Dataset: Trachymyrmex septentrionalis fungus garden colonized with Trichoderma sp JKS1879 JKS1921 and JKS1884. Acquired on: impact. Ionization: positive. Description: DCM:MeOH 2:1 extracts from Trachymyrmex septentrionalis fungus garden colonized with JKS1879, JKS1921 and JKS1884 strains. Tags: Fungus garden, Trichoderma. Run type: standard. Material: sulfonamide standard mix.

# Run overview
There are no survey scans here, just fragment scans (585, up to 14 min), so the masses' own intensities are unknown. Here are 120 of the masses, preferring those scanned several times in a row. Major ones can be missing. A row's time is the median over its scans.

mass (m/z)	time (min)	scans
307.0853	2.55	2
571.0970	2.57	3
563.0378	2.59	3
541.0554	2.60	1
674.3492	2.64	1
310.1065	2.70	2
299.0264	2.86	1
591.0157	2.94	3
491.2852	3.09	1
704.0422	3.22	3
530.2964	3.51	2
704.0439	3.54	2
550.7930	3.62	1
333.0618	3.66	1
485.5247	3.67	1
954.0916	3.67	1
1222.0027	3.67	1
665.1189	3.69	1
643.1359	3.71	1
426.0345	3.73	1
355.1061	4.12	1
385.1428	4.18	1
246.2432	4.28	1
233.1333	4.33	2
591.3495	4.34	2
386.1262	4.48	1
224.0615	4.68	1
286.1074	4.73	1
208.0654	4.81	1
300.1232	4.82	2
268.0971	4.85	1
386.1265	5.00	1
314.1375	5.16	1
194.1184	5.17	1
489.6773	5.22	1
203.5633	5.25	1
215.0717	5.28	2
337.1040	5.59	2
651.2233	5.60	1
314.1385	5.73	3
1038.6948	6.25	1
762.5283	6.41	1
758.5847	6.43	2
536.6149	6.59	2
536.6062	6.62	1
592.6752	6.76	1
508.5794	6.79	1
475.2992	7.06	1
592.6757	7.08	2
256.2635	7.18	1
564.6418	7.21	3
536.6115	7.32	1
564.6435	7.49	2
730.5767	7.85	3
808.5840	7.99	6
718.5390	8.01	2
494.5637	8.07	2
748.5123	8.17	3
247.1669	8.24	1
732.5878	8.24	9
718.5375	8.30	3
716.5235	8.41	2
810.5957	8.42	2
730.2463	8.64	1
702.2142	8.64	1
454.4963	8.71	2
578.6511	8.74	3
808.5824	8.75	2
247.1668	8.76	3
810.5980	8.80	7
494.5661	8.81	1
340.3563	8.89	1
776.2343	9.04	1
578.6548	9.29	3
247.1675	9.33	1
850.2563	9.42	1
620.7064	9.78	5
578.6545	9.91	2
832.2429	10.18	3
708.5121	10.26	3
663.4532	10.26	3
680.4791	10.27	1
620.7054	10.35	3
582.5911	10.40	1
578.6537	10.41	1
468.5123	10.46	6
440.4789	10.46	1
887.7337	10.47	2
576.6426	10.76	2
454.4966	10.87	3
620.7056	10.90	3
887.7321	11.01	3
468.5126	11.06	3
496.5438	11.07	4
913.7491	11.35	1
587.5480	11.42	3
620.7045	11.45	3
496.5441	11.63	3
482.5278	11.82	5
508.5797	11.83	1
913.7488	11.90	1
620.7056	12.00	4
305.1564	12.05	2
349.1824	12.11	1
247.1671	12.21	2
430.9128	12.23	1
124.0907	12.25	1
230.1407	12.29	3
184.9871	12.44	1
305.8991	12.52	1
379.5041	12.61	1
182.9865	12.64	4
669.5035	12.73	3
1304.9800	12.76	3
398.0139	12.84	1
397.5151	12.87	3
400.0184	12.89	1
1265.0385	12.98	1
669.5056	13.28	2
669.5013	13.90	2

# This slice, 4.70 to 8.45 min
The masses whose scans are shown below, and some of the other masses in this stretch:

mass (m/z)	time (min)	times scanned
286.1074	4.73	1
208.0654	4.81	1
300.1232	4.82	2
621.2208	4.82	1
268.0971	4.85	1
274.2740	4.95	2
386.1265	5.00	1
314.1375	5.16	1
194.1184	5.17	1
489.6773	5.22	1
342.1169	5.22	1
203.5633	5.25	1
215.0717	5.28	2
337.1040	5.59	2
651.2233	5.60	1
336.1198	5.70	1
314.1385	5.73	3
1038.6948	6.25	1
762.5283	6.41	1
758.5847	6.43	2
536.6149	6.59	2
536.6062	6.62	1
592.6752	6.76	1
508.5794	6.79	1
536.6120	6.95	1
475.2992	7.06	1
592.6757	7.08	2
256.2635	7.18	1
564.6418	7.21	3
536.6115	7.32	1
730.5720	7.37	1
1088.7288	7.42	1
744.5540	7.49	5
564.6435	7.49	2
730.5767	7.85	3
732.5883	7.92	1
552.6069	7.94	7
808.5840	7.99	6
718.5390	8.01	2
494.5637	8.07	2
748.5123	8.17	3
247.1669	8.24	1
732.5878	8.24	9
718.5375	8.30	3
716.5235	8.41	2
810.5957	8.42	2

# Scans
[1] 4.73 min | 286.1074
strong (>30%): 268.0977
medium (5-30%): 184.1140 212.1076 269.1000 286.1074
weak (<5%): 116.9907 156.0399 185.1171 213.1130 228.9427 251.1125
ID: [M+H]+ of C16H15NO4, probably Coumarin 343, O=C(O)c1cc2cc3c4c(c2oc1=O)CCCN4CCC3. Likely class: Coumarins and derivatives.
Peaks:
m/z 286.1074 precursor
m/z 268.0977 C16H14NO3+ (H2O lost)
m/z 212.1076 C14H14NO+ (C2H2O3 lost)
m/z 184.1140 C13H14N+ (C3H2O4 lost)
Structure candidates for C16H15NO4 [M+H]+, most likely first:
Coumarin 343, O=C(O)c1cc2cc3c4c(c2oc1=O)CCCN4CCC3 0.82
something else 0.18

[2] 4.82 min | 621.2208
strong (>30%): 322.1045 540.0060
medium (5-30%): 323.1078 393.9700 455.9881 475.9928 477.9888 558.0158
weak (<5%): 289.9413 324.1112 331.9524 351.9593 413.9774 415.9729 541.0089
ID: Ion C34H34N2NaO8+, likely [2M+Na]+ of C17H17NO4; structure open. This ion alone may not settle the call.

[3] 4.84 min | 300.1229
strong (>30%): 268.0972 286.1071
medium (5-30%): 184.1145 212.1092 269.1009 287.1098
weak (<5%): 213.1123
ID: Comes out with scan 2, and the two masses fit one molecule, C17H17NO4, as [2M+Na]+ there and [M+H]+ here. So this ion is probably C17H18NO4+.
Peaks:
m/z 286.1071 C16H16NO4+ (CH2 lost)
m/z 268.0972 C16H14NO3+ (CH4O lost)
m/z 212.1092 C14H14NO+ (C3H4O3 lost)
m/z 184.1145 C13H14N+ (C4H4O4 lost)
Structure candidates for C17H17NO4 [M+H]+, most likely first:
COC(=O)c1cc2cc3c4c(c2oc1=O)CCCN4CCC3 (in silico) 0.20
something else 0.80

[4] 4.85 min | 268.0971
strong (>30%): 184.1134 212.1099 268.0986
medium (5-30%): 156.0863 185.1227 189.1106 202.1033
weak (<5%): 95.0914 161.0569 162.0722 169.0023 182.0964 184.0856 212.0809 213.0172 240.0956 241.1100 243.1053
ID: The ion is C16H14NO3+. Likely class: Coumarins and derivatives. This scan alone may not settle the call.
Peaks:
m/z 268.0986 precursor
m/z 184.1134 C13H14N+ (C3O3 lost)
m/z 182.0964 C13H12N+ (C3H2O3 lost)

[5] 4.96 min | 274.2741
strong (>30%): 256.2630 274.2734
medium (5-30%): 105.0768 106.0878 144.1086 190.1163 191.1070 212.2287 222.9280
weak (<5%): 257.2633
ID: The ion is C16H36NO2+.
Peaks:
m/z 274.2734 precursor
m/z 256.2630 C16H34NO+ (H2O lost)
m/z 106.0878 C4H12NO2+ (C12H24 lost)
Structure candidates, most likely first:
Palmitic acid, CCCCCCCCCCCCCCCC(=O)O as [M+NH4]+ 0.08
Lauryldiethanolamine, CCCCCCCCCCCCN(CCO)CCO as [M+H]+ 0.04
something else 0.88

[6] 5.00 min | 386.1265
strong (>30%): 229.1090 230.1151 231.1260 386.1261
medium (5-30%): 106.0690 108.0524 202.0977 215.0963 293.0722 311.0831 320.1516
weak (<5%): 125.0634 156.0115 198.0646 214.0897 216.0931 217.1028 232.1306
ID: Ion C18H20N5O3S+, likely [M+H]+ of C18H19N5O3S; structure open. Likely class: Benzene and substituted derivatives.
Peaks:
m/z 386.1261 precursor
m/z 320.1516 C18H18N5O+ (H2O2S lost)
m/z 293.0722 C12H13N4O3S+ (C6H7N lost)
m/z 231.1260 C12H15N4O+ (C6H5NO2S lost)
m/z 229.1090 C12H13N4O+ (C6H7NO2S lost)
m/z 215.0963 C8H15N4OS+ (C10H5NO2 lost)
m/z 202.0977 C11H12N3O+ (C7H8N2O2S lost)
m/z 106.0690 C4H12NS+
Structure candidates for C18H19N5O3S [M+H]+, most likely first:
Nc1ccc(S(=O)(=O)Nc2nc3ccccc3nc2N2CCOCC2)cc1 0.11
something else 0.89

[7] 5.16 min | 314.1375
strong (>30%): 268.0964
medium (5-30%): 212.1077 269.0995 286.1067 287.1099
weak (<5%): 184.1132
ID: Coumarin 314, CCOC(=O)c1cc2cc3c4c(c2oc1=O)CCCN4CCC3 or a close isomer (C18H19NO4, [M+H]+). Likely class: Coumarins and derivatives.
Peaks:
m/z 286.1067 C16H16NO4+ (C2H4 lost)
m/z 268.0964 C16H14NO3+ (C2H6O lost)
m/z 212.1077 C14H14NO+ (C4H6O3 lost)
Structure candidates for C18H19NO4 [M+H]+, most likely first:
Coumarin 314, CCOC(=O)c1cc2cc3c4c(c2oc1=O)CCCN4CCC3 0.45
something else 0.55

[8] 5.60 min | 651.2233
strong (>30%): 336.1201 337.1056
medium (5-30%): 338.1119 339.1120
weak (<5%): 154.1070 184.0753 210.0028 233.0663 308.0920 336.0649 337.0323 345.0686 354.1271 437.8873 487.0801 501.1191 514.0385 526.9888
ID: Best ion formula, uncertain: C36H36NaO10+. This scan alone may not settle the call.

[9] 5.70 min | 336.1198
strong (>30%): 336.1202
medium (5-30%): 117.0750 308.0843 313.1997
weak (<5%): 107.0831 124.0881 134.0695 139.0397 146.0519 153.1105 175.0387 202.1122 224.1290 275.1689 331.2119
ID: The ion is C18H19NNaO4+. This ion alone may not settle the call.

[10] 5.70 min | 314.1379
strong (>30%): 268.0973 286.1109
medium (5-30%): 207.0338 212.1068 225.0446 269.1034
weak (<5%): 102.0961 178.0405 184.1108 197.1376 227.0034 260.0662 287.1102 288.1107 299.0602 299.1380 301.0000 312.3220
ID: [M+H]+ of C18H19NO4, probably Coumarin 314, CCOC(=O)c1cc2cc3c4c(c2oc1=O)CCCN4CCC3. Likely class: Coumarins and derivatives. This scan alone may not settle the call.
Peaks:
m/z 286.1109 C16H16NO4+ (C2H4 lost)
m/z 268.0973 C16H14NO3+ (C2H6O lost)
m/z 225.0446 C13H7NO3+•
m/z 212.1068 C14H14NO+ (C4H6O3 lost)
Structure candidates for C18H19NO4 [M+H]+, most likely first:
Coumarin 314, CCOC(=O)c1cc2cc3c4c(c2oc1=O)CCCN4CCC3 0.86
something else 0.14

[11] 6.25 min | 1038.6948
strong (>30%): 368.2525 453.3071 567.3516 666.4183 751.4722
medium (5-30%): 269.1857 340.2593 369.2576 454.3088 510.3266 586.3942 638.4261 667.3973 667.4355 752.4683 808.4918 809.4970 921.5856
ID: Ion C50H92N11O12+, likely [M+H]+ of C50H91N11O12; structure open. Likely class: Polypeptides.
Peaks:
m/z 921.5856 C44H77N10O11+ (C6H15NO lost)
Structure candidates for C50H91N11O12 [M+H]+, most likely first:
CCCCCCCC(=O)NC(C)(C)C(=O)NCC(=O)NC(C(=O)NC(C)(C)C(=O)NCC(=O)NCC(=O)NC(C(=O)NC(C)(C)C(=O)NCC(=O)NC(C(=O)NC(CO)CC(C)C)C(C)CC)C(C)C)C(C)C 0.48
something else 0.52

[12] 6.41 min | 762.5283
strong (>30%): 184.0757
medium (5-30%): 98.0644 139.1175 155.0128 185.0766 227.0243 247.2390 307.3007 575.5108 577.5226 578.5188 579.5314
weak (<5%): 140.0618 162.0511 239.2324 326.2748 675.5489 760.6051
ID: Ion C40H77NO10P+, likely [M+H]+ of C40H76NO10P; structure open. Likely class: Glycerophospholipids.
Peaks:
m/z 578.5188 C36H68NO4+ (C4H9O6P lost)
m/z 577.5226 C37H69O4+ (C3H8NO6P lost)
m/z 575.5108 C37H67O4+ (C3H10NO6P lost)
m/z 307.3007 C21H39O+

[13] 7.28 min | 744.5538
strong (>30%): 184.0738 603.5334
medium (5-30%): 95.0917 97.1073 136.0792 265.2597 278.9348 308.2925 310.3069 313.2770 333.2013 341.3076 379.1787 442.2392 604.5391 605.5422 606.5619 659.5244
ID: The ion is C41H79NO8P+. Likely class: Glycerophospholipids.
Peaks:
m/z 341.3076 C21H41O3+
m/z 313.2770 C19H37O3+
m/z 184.0738 C5H15NO4P+

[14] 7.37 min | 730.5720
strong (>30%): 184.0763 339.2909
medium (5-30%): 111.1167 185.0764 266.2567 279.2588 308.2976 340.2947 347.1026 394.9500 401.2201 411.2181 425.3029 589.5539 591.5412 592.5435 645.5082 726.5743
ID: The ion is C41H81NO7P+. Likely class: Glycerophospholipids.
Peaks:
m/z 645.5082 C40H70O4P+
m/z 591.5412 C38H71O4+ (C3H10NO3P lost)
m/z 425.3029 C21H46O6P+
m/z 339.2909 C21H39O3+
m/z 308.2976 C20H38NO+
m/z 184.0763 C12H10NO+
m/z 111.1167 C8H15+

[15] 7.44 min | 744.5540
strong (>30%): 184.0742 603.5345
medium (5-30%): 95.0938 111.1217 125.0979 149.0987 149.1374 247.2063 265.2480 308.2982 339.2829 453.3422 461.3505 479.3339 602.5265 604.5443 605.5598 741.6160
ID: The ion is C41H79NO8P+. Likely class: Glycerophospholipids.
Peaks:
m/z 604.5443 C35H75NO4P+ (C6H4O4 lost)
m/z 603.5345 C39H71O4+ (C2H8NO4P lost)
m/z 602.5265 C35H73NO4P+ (C6H6O4 lost)
m/z 308.2982 C20H38NO+
m/z 247.2063 C17H27O+
m/z 184.0742 C5H15NO4P+
m/z 125.0979 C8H13O+

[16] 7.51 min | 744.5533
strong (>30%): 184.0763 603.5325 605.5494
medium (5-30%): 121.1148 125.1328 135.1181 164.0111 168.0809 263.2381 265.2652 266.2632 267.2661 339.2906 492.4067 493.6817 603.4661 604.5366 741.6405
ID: The ion is C41H79NO8P+. Likely class: Glycerophospholipids.
Peaks:
m/z 492.4067 C30H54NO4+
m/z 339.2906 C21H39O3+
m/z 263.2381 C18H31O+
m/z 184.0763 C12H10NO+
m/z 168.0809 C12H10N+
m/z 164.0111 C4H7NO4P+
m/z 135.1181 C10H15+
m/z 125.1328 C9H17+

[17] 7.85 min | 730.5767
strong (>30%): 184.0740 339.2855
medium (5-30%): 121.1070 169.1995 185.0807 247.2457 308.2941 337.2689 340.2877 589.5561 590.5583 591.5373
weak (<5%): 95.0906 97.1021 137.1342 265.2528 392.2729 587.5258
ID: Best ion formula, uncertain: C41H81NO7P+. Likely class: Glycerophospholipids.
Peaks:
m/z 591.5373 C38H71O4+ (C3H10NO3P lost)
m/z 589.5561 C39H73O3+ (C2H8NO4P lost)
m/z 308.2941 C20H38NO+
m/z 265.2528 C18H33O+
m/z 185.0807 C9H13O4+
m/z 184.0740 C5H15NO4P+
m/z 137.1342 C10H17+
m/z 97.1021 C7H13+

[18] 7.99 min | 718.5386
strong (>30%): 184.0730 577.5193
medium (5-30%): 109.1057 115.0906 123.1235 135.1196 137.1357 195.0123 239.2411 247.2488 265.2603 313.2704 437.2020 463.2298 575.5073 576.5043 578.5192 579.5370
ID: The ion is C39H77NO8P+. Likely class: Glycerophospholipids.
Peaks:
m/z 579.5370 C37H71O4+ (C2H6NO4P lost)
m/z 578.5192 C36H68NO4+ (C3H9O4P lost)
m/z 577.5193 C37H69O4+ (C2H8NO4P lost)
m/z 576.5043 C36H66NO4+
m/z 575.5073 C37H67O4+
m/z 184.0730 C5H15NO4P+

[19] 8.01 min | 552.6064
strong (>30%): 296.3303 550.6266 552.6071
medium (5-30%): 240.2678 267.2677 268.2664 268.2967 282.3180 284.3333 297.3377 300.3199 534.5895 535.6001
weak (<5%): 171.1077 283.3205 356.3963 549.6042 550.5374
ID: Best ion formula, uncertain: C37H78NO+.

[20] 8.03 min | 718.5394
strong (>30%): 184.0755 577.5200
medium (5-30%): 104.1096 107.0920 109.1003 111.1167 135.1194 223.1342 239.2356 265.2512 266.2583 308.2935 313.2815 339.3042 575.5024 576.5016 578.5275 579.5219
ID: The ion is C39H77NO8P+. Likely class: Glycerophospholipids.
Peaks:
m/z 578.5275 C33H73NO4P+ (C6H4O4 lost)
m/z 577.5200 C37H69O4+ (C2H8NO4P lost)
m/z 576.5016 C36H66NO4+
m/z 339.3042 C25H39+
m/z 223.1342 C13H19O3+
m/z 111.1167 C8H15+

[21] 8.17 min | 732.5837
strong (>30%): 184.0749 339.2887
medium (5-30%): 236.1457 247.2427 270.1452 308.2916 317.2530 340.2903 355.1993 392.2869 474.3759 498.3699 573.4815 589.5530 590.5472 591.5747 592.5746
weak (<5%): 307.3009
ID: A weak lead: PC O-33:1, C41H82NO7P, [M+H]+. This scan alone may not settle the call.
Peaks:
m/z 591.5747 C39H75O3+ (C2H8NO4P lost)
m/z 474.3759 C26H53NO4P+
m/z 339.2887 C21H39O3+
m/z 307.3009 C21H39O+
m/z 247.2427 C18H31+
m/z 236.1457 C17H18N+
m/z 184.0749 C5H15NO4P+

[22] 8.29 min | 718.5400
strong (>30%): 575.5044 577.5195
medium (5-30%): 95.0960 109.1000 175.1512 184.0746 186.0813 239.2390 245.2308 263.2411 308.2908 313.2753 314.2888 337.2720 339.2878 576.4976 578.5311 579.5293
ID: The ion is C39H77NO8P+. Likely class: Glycerophospholipids.
Peaks:
m/z 578.5311 C33H73NO4P+ (C6H4O4 lost)
m/z 577.5195 C37H69O4+ (C2H8NO4P lost)
m/z 575.5044 C37H67O4+
m/z 313.2753 C19H37O3+
m/z 239.2390 C16H31O+
m/z 184.0746 C5H15NO4P+

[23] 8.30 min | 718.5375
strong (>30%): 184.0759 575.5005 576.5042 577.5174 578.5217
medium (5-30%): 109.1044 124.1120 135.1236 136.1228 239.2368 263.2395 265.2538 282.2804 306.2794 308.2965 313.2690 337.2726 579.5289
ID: The ion is C39H77NO8P+. Likely class: Glycerophospholipids.
Peaks:
m/z 308.2965 C20H38NO+
m/z 306.2794 C20H36NO+
m/z 282.2804 C18H36NO+
m/z 265.2538 C18H33O+
m/z 263.2395 C18H31O+
m/z 239.2368 C16H31O+
m/z 184.0759 C12H10NO+
m/z 124.1120 C8H14N+

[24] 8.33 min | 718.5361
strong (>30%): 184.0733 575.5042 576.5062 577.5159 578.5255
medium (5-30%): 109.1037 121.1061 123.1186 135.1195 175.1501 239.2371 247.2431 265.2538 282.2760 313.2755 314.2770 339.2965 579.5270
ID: The ion is C39H77NO8P+. Likely class: Glycerophospholipids.
Peaks:
m/z 575.5042 C37H67O4+
m/z 339.2965 C24H37N+•
m/z 313.2755 C19H37O3+
m/z 265.2538 C18H33O+
m/z 247.2431 C18H31+
m/z 239.2371 C16H31O+
m/z 184.0733 C5H15NO4P+
m/z 175.1501 C13H19+
m/z 123.1186 C9H15+

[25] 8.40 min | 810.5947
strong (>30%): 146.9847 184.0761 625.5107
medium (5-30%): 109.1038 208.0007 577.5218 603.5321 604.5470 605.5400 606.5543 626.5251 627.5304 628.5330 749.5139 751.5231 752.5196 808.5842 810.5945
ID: Probably PC 38:4, C46H84NO8P, as [M+H]+.
Peaks:
m/z 628.5330 C40H70NO4+ (C6H15O4P lost)
m/z 604.5470 C35H75NO4P+
m/z 577.5218 C37H69O4+
m/z 208.0007 C5H7NO6P+
m/z 184.0761 C12H10NO+
m/z 146.9847 C4H4O4P+

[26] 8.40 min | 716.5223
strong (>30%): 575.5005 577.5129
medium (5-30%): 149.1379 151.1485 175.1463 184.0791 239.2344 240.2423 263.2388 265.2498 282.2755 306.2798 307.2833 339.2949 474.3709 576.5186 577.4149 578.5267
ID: The ion is C39H75NO8P+. Likely class: Glycerophospholipids.
Peaks:
m/z 474.3709 C26H53NO4P+
m/z 339.2949 C24H37N+•
m/z 306.2798 C20H36NO+
m/z 263.2388 C18H31O+
m/z 151.1485 C11H19+

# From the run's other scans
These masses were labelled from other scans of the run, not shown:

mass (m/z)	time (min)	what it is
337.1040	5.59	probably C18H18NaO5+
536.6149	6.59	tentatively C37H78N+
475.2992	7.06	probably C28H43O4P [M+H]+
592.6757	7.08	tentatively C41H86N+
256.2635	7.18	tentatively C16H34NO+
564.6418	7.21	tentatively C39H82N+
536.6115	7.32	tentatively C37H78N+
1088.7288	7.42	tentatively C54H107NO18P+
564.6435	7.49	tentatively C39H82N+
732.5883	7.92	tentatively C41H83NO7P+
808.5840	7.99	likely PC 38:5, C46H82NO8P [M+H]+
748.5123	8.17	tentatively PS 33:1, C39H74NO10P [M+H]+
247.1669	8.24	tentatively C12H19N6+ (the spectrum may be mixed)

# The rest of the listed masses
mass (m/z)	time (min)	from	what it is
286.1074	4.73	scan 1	likely Coumarin 343, C16H15NO4 [M+H]+, usually a lab contaminant
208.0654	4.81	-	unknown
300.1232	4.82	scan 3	probably C17H17NO4 [M+H]+
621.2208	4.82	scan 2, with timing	probably [2M+Na]+ of the molecule that gives 300.1232 (C17H17NO4)
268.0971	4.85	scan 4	probably C16H14NO3+
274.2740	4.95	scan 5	C16H36NO2+
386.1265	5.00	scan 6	probably C18H19N5O3S [M+H]+
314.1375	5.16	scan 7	Coumarin 314 or an isomer, C18H19NO4 [M+H]+, usually a lab contaminant
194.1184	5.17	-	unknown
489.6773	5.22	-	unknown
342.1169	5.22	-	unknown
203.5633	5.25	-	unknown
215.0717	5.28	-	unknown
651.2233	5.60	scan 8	tentatively C36H36NaO10+
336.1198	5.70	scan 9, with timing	probably [M+Na]+ of the molecule that gives 314.1385 (likely Coumarin 314), usually a lab contaminant
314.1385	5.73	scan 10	likely Coumarin 314, C18H19NO4 [M+H]+, usually a lab contaminant
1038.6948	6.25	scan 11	probably C50H91N11O12 [M+H]+
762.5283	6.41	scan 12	probably C40H76NO10P [M+H]+
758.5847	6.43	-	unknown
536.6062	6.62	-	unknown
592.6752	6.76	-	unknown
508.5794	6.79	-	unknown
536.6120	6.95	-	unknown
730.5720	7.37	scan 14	C41H81NO7P+
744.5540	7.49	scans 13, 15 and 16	C41H79NO8P+
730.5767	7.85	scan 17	tentatively C41H81NO7P+
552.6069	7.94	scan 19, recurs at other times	tentatively C37H78NO+ (perhaps background, or a peak's tail)
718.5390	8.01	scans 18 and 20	C39H77NO8P+
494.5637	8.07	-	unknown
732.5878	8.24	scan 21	tentatively PC O-33:1, C41H82NO7P [M+H]+
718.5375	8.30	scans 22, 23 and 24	C39H77NO8P+
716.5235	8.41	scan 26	C39H75NO8P+
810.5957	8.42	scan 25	likely PC 38:4, C46H84NO8P [M+H]+

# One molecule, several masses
- At 4.82 min, 2 masses probably come from one molecule, C17H17NO4: 300.1232 [M+H]+ and 621.2208 [2M+Na]+.
- At 5.73 min, 2 masses probably come from one molecule, likely Coumarin 314 (C18H19NO4), usually a lab contaminant: 314.1385 [M+H]+ and 336.1198 [M+Na]+.